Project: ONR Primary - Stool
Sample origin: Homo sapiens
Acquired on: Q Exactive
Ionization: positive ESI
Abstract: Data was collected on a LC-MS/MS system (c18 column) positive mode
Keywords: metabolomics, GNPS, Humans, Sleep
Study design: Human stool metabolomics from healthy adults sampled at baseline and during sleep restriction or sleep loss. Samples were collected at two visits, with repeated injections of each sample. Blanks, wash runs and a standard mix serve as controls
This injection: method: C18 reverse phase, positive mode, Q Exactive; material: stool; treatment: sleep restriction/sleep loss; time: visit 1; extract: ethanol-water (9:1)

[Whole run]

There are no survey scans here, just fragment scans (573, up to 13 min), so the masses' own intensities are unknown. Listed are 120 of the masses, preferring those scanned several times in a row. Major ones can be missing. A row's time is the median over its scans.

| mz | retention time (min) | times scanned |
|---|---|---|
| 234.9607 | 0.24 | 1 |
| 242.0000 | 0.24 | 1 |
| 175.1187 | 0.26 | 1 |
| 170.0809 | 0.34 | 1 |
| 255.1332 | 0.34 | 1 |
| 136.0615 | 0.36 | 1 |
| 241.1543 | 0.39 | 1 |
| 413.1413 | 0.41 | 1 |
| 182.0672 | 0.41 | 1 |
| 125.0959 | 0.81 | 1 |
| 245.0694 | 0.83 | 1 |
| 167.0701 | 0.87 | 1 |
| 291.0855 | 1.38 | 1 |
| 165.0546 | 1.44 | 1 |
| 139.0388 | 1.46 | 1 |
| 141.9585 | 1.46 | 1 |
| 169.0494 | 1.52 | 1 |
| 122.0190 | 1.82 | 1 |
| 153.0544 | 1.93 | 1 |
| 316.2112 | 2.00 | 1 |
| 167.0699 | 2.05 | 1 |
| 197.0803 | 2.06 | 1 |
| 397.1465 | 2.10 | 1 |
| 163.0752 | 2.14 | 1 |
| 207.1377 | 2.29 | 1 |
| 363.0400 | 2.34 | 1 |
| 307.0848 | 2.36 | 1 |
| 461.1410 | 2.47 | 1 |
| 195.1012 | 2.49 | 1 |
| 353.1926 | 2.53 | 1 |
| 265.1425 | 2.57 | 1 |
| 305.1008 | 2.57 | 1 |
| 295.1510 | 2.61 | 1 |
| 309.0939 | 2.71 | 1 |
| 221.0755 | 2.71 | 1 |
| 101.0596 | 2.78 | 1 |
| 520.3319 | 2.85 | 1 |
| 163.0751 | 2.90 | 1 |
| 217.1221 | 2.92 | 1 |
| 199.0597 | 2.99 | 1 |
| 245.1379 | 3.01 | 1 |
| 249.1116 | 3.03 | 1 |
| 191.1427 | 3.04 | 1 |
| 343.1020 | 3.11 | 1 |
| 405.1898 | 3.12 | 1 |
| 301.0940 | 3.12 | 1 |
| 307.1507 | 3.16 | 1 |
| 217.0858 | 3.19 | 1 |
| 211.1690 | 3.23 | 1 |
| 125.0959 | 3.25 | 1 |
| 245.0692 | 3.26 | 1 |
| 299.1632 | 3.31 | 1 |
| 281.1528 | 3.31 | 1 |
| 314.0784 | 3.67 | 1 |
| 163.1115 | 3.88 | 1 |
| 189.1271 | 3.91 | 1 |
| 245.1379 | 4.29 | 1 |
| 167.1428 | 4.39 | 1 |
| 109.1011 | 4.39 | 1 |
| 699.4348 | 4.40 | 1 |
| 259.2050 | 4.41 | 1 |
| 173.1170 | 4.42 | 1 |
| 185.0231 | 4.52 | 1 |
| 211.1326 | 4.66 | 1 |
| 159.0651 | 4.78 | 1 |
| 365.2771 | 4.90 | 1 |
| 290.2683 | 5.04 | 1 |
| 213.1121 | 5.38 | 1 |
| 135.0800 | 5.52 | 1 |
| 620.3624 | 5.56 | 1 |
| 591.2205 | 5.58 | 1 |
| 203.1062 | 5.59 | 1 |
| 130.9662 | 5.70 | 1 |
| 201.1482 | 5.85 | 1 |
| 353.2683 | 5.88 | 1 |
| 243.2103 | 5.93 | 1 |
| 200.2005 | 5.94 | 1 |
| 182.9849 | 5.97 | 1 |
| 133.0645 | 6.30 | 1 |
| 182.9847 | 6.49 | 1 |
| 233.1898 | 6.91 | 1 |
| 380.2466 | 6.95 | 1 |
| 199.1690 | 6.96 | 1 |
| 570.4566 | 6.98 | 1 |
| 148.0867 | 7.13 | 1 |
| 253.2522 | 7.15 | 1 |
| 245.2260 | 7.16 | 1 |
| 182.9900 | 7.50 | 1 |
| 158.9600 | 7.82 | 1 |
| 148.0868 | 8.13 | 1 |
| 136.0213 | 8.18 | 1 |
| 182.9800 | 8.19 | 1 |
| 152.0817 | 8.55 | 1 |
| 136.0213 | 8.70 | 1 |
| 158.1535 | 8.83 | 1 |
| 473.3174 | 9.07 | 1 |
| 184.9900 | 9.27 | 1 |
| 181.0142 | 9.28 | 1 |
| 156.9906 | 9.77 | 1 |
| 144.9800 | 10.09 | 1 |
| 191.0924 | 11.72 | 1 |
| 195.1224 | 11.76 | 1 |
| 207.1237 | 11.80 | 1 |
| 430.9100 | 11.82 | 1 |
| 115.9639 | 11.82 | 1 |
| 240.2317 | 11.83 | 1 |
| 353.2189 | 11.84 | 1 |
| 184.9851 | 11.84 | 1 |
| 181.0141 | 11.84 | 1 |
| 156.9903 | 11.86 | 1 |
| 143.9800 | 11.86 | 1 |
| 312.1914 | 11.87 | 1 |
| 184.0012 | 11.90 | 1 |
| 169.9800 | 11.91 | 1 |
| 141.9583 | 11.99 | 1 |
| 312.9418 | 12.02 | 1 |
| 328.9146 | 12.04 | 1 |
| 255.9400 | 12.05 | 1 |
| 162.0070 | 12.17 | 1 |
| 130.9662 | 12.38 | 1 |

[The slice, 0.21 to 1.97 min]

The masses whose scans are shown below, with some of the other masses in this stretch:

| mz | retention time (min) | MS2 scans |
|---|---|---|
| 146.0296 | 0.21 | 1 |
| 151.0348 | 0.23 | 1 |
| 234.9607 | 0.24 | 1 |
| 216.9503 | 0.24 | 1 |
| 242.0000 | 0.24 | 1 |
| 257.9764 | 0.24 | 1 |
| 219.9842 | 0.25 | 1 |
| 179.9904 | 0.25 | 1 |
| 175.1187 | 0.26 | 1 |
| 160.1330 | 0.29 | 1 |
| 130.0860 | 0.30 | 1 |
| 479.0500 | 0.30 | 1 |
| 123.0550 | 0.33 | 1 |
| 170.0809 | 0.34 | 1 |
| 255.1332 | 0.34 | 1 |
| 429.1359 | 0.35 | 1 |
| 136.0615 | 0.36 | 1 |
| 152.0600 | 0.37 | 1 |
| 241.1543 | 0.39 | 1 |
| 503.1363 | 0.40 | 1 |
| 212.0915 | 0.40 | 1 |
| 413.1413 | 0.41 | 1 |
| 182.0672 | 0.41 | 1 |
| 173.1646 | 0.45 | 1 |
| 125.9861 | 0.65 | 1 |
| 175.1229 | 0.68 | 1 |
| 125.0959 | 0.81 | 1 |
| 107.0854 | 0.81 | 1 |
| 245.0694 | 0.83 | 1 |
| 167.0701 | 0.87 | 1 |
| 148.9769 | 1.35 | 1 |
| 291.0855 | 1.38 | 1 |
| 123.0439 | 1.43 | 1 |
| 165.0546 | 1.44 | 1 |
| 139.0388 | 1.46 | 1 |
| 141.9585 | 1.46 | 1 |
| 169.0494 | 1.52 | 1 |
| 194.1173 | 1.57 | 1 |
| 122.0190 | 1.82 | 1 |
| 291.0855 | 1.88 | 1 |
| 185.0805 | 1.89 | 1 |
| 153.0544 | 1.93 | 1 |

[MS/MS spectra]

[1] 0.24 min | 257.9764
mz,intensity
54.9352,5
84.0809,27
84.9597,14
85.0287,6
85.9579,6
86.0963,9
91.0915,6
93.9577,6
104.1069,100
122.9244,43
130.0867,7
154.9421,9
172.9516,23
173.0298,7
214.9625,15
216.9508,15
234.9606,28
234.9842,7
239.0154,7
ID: No confident match or formula.

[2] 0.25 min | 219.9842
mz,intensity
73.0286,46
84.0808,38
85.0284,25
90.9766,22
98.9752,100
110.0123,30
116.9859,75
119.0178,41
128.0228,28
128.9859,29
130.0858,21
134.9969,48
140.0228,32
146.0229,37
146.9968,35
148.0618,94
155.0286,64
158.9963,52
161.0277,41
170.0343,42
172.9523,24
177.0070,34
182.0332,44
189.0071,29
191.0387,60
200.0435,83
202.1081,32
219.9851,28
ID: Unknown.

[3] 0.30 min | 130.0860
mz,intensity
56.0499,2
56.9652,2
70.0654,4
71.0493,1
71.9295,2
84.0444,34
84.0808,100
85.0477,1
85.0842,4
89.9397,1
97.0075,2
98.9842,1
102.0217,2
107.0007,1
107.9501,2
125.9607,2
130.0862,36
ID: Likely formula C6H11NO2 ([M+H]+, ion C6H12NO2+). Estimated probability 0.98. Likely class: Carboxylic acids and derivatives.
Fragment ions: 84.0444 = C4H6NO+ loss of C2H6O; 84.0808 = C5H10N+ loss of CH2O2; 130.0862 = C6H12NO2+ precursor
Possible structures for C6H11NO2 [M+H]+ (probability): Pipecolic acid, O=C(O)C1CCCCN1 (0.35); something else (0.65)

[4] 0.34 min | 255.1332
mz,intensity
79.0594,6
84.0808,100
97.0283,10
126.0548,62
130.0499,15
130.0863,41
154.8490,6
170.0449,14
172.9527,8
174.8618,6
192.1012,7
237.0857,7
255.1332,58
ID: Composition C12H19N2O4+; not identified further. Estimated probability 1.00. Likely class: Carboxylic acids and derivatives.
Fragment ions: 84.0808 = C5H10N+; 97.0283 = C5H5O2+; 126.0548 = C6H8NO2+; 130.0499 = C5H8NO3+; 130.0863 = C6H12NO2+; 170.0449 = C7H8NO4+ loss of C5H11N; 192.1012 = C11H14NO2+ loss of CH5NO2; 255.1332 = C12H19N2O4+ precursor
Possible structures (probability): NC(CCCC[n+]1cc(O)cc(CO)c1)C(=O)O as [M]+ (0.12); Pyridosine, Cc1cc(=O)c(O)cn1CCCCC(N)C(=O)O as [M+H]+ (0.10); Cc1c(O)c(=O)ccn1CCCCC(N)C(=O)O as [M+H]+ (0.04); something else (0.74)

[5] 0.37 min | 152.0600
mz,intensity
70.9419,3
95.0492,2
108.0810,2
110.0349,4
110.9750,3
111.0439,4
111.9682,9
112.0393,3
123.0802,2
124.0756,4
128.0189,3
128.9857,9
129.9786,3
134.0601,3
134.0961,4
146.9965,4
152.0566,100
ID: Small ions: 112.0393 C5H6NO2+, 95.0492 C6H7O+.

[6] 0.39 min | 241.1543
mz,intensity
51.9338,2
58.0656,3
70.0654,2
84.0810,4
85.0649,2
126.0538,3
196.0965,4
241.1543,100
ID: Composition C12H21N2O3+; not identified further. Estimated probability 0.98.
Fragment ions: 58.0656 = C3H8N+; 70.0654 = C4H8N+; 84.0810 = C5H10N+; 85.0649 = C5H9O+; 196.0965 = C10H14NO3+ loss of C2H7N; 241.1543 = C12H21N2O3+ precursor

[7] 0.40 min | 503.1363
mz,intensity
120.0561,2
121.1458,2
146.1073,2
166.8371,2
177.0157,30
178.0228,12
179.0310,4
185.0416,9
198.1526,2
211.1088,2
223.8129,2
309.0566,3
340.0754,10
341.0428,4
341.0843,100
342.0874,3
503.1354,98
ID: Likely formula C19H28O14 ([M+Na]+, ion C19H28NaO14+). Estimated probability 0.99. Likely class: Organooxygen compounds.
Fragment ions: 177.0157 = C7H6NaO4+; 178.0228 = C7H7NaO4+•; 185.0416 = C6H10NaO5+; 341.0843 = C13H18NaO9+; 503.1354 = C19H28NaO14+ precursor
Possible structures for C19H28O14 [M+Na]+ (probability): COc1cc(O)cc(OC2OC(CO)C(O)C(O)C2O)c1OC1OC(CO)C(O)C(O)C1O (in silico) (0.11); COc1c(OC2OC(CO)C(O)C(O)C2O)ccc(OC2OC(CO)C(O)C(O)C2O)c1O (in silico) (0.04); COc1cc(OC2OC(CO)C(O)C(O)C2O)cc(O)c1OC1OC(CO)C(O)C(O)C1O (in silico) (0.04); something else (0.81)

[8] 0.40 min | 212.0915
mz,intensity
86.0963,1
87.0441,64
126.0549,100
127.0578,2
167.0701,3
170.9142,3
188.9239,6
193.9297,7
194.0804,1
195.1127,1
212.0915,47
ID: Likely formula C10H13NO4 ([M+H]+, ion C10H14NO4+). Estimated probability 0.90.
Fragment ions: 87.0441 = C4H7O2+; 126.0549 = C6H8NO2+ loss of C4H6O2; 212.0915 = C10H14NO4+ precursor
Possible structures for C10H13NO4 [M+H]+ (probability): 4-(3-hydroxy-2-methyl-4-oxo-1-pyridinyl)butanoic acid, Cc1c(O)c(=O)ccn1CCCC(=O)O (0.12); 4-[5-hydroxy-2-(hydroxymethyl)pyridin-1-ium-1-yl]butanoate, O=C([O-])CCC[n+]1cc(O)ccc1CO (0.04); something else (0.84)

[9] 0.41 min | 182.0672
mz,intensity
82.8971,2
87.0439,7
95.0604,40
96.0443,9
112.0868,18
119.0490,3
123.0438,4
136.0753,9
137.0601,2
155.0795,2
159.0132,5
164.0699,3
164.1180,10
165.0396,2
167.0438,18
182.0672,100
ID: Likely formula C6H7N5O2 ([M+H]+, ion C6H8N5O2+). Estimated probability 0.95.
Fragment ions: 95.0604 = C5H7N2+ loss of CHN3O2; 165.0396 = C6H5N4O2+ loss of NH3; 167.0438 = C5H5N5O2+•; 182.0672 = C6H8N5O2+ precursor

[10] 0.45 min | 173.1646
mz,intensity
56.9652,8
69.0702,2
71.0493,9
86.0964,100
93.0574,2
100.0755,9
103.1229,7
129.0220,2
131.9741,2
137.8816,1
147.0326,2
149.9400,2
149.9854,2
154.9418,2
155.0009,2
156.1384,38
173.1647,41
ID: Likely formula C9H20N2O ([M+H]+, ion C9H21N2O+). Estimated probability 0.98. Likely class: Carboximidic acids and derivatives.
Fragment ions: 71.0493 = C4H7O+; 86.0964 = C5H12N+ loss of C4H9NO; 100.0755 = C5H10NO+ loss of C4H11N; 103.1229 = C5H15N2+ loss of C4H6O; 156.1384 = C9H18NO+ loss of NH3; 173.1647 = C9H21N2O+ precursor
Possible structures for C9H20N2O [M+H]+ (probability): N-(5-aminopentyl)butanamide, CCCC(=O)NCCCCCN (in silico) (0.11); N-(5-aminopentyl)-2-methylpropanamide, CC(C)C(=O)NCCCCCN (0.05); something else (0.84)

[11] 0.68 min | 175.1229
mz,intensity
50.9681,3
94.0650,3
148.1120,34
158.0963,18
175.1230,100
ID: Likely formula C11H14N2 ([M+H]+, ion C11H15N2+). Estimated probability 0.92.
Fragment ions: 94.0650 = C6H8N+ loss of C5H7N; 148.1120 = C10H14N+ loss of HCN; 158.0963 = C11H12N+ loss of NH3; 175.1230 = C11H15N2+ precursor

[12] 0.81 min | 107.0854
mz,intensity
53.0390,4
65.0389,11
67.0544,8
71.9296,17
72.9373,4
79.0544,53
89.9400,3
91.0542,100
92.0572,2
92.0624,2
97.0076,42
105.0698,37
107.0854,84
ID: Composition C8H11+; not identified further. Estimated probability 1.00.
Fragment ions: 65.0389 = C5H5+ loss of C3H6; 67.0544 = C5H7+ loss of C3H4; 79.0544 = C6H7+ loss of C2H4; 91.0542 = C7H7+ loss of CH4; 107.0854 = C8H11+ precursor
Possible structures for C8H12O [M+H-H2O]+ (probability): 2,5-dimethylcyclohexa-2,4-dien-1-ol, CC1=CC=C(C)C(O)C1 (0.07); 1,5-dimethylcyclohexa-2,4-dien-1-ol, CC1=CC=CC(C)(O)C1 (0.06); 1,4-dimethylcyclohexa-2,4-dien-1-ol, CC1=CCC(C)(O)C=C1 (0.05); something else (0.82)

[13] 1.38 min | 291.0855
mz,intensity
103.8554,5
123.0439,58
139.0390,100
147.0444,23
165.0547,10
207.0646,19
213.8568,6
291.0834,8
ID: epicatechin, C15H14O6, [M+H]+, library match (level 2). SMILES c1c(C2Oc3cc(O)cc(O)c3CC2O)ccc(O)c1O Could also be 3`,4,4`,5,7-Pentahydroxyflavan (Oc1cc(O)c2c(c1)OC(c1ccc(O)c(O)c1)CC2O). Compound class: Phenylpropanoids and polyketides > Flavonoids.
Fragment ions: 123.0439 = C7H7O2+; 139.0390 = C7H7O3+; 147.0444 = C9H7O2+; 165.0547 = C9H9O3+; 207.0646 = C11H11O4+ loss of C4H4O2; 291.0834 = C15H15O6+ precursor

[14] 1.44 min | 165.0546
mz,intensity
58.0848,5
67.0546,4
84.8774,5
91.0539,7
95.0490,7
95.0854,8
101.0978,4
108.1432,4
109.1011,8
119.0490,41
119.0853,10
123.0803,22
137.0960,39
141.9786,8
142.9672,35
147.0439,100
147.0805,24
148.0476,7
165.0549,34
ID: Composition C9H9O3+; not identified further. Estimated probability 1.00. Likely class: Cinnamic acids and derivatives.
Fragment ions: 67.0546 = C5H7+ loss of C4H2O3; 91.0539 = C7H7+ loss of C2H2O3; 95.0490 = C6H7O+ loss of C3H2O2; 119.0490 = C8H7O+ loss of CH2O2; 147.0439 = C9H7O2+ loss of H2O; 165.0549 = C9H9O3+ precursor

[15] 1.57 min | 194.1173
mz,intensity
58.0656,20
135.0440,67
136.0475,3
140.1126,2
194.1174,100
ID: Likely formula C11H15NO2 ([M+H]+, ion C11H16NO2+). Estimated probability 0.91.
Fragment ions: 58.0656 = C3H8N+; 135.0440 = C8H7O2+ loss of C3H9N; 194.1174 = C11H16NO2+ precursor
Possible structures for C11H15NO2 [M+H]+ (probability): 1,3-Benzodioxolylbutanamine, CCC(N)Cc1ccc2c(c1)OCO2 (0.24); 3-[[ethyl(methyl)amino]methyl]benzoic acid, CCN(C)Cc1cccc(C(=O)O)c1 (0.05); something else (0.71)

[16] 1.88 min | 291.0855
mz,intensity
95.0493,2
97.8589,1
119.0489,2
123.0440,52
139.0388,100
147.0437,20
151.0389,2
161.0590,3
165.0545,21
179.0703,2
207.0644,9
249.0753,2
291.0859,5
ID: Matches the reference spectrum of epicatechin. Formula C15H14O6, ion [M+H]+, structure Oc1cc(O)c2c(c1)OC(c1ccc(O)c(O)c1)C(O)C2. The spectrum does not separate it from 3`,4,4`,5,7-Pentahydroxyflavan (Oc1cc(O)c2c(c1)OC(c1ccc(O)c(O)c1)CC2O). Compound class: Flavonoids.
Fragment ions: 95.0493 = C6H7O+; 119.0489 = C8H7O+; 123.0440 = C7H7O2+; 139.0388 = C7H7O3+; 147.0437 = C9H7O2+; 151.0389 = C8H7O3+; 161.0590 = C10H9O2+; 165.0545 = C9H9O3+; 179.0703 = C10H11O3+; 207.0644 = C11H11O4+ loss of C4H4O2; 249.0753 = C13H13O5+ loss of C2H2O; 291.0859 = C15H15O6+ precursor

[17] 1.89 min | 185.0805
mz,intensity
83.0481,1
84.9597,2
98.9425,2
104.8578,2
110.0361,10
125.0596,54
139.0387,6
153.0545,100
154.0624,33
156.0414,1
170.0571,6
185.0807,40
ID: [M+H]+, C9H12O4, COc1cc(O)cc(OC)c1OC, 3,4,5-Trimethoxyphenol [level 2]. Belongs to Benzenoids > Phenols.
Fragment ions: 110.0361 = C6H6O2+•; 125.0596 = C7H9O2+ loss of C2H4O2; 139.0387 = C7H7O3+ loss of C2H6O; 153.0545 = C8H9O3+ loss of CH4O; 154.0624 = C8H10O3+•; 185.0807 = C9H13O4+ precursor

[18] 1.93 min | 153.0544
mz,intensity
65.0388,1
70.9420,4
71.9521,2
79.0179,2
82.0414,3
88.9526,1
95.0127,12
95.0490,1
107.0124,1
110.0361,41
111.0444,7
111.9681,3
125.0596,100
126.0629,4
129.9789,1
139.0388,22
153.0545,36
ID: Composition C8H9O3+; not identified further. Possibly formed in the source. Estimated probability 1.00.
Fragment ions: 95.0127 = C5H3O2+ loss of C3H6O; 110.0361 = C6H6O2+•; 111.0444 = C6H7O2+ loss of C2H2O; 125.0596 = C7H9O2+ loss of CO; 139.0388 = C7H7O3+ loss of CH2; 153.0545 = C8H9O3+ precursor

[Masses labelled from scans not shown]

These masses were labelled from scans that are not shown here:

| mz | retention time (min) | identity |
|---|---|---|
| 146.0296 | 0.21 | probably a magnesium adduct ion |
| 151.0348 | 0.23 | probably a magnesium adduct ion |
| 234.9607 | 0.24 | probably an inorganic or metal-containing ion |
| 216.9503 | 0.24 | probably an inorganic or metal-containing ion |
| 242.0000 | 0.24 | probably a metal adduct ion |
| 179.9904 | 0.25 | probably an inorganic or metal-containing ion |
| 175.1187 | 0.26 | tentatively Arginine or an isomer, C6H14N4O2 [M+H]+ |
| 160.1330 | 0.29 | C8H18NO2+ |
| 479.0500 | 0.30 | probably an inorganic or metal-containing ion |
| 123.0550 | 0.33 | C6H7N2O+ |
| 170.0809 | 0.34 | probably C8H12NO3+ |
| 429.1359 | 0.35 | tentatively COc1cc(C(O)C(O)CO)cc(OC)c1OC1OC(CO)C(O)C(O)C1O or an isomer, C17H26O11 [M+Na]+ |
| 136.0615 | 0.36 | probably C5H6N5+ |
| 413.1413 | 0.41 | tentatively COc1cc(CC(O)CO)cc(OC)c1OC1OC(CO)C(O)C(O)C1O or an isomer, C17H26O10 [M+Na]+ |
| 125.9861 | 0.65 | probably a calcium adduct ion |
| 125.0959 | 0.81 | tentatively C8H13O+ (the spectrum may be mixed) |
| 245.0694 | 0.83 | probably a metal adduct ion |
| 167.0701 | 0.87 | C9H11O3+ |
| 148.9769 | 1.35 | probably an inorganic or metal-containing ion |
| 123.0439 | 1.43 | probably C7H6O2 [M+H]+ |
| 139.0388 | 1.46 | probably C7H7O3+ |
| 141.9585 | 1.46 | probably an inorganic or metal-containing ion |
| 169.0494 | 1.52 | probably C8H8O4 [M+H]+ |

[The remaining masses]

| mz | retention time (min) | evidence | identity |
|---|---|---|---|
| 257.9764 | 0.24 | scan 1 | unknown |
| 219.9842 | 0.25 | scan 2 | unknown |
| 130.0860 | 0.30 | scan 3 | probably C6H11NO2 [M+H]+ |
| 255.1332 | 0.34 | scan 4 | C12H19N2O4+ |
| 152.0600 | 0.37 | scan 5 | unknown |
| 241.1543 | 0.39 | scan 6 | C12H21N2O3+ |
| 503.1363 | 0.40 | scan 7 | probably C19H28O14 [M+Na]+ |
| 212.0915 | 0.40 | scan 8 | probably C10H13NO4 [M+H]+ |
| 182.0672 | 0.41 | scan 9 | probably C6H7N5O2 [M+H]+ |
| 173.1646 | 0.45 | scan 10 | probably C9H20N2O [M+H]+ |
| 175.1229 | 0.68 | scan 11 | probably C11H14N2 [M+H]+ |
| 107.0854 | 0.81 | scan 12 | C8H11+ |
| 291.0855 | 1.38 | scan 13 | putatively epicatechin or an isomer, C15H14O6 [M+H]+ |
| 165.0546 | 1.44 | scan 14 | C9H9O3+ |
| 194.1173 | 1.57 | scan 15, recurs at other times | probably C11H15NO2 [M+H]+ (perhaps background, or a peak's tail) |
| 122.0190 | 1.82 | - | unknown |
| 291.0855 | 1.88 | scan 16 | putatively epicatechin or an isomer, C15H14O6 [M+H]+ |
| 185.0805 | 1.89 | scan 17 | putatively 3,4,5-Trimethoxyphenol, C9H12O4 [M+H]+ |
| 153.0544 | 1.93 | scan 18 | C8H9O3+ |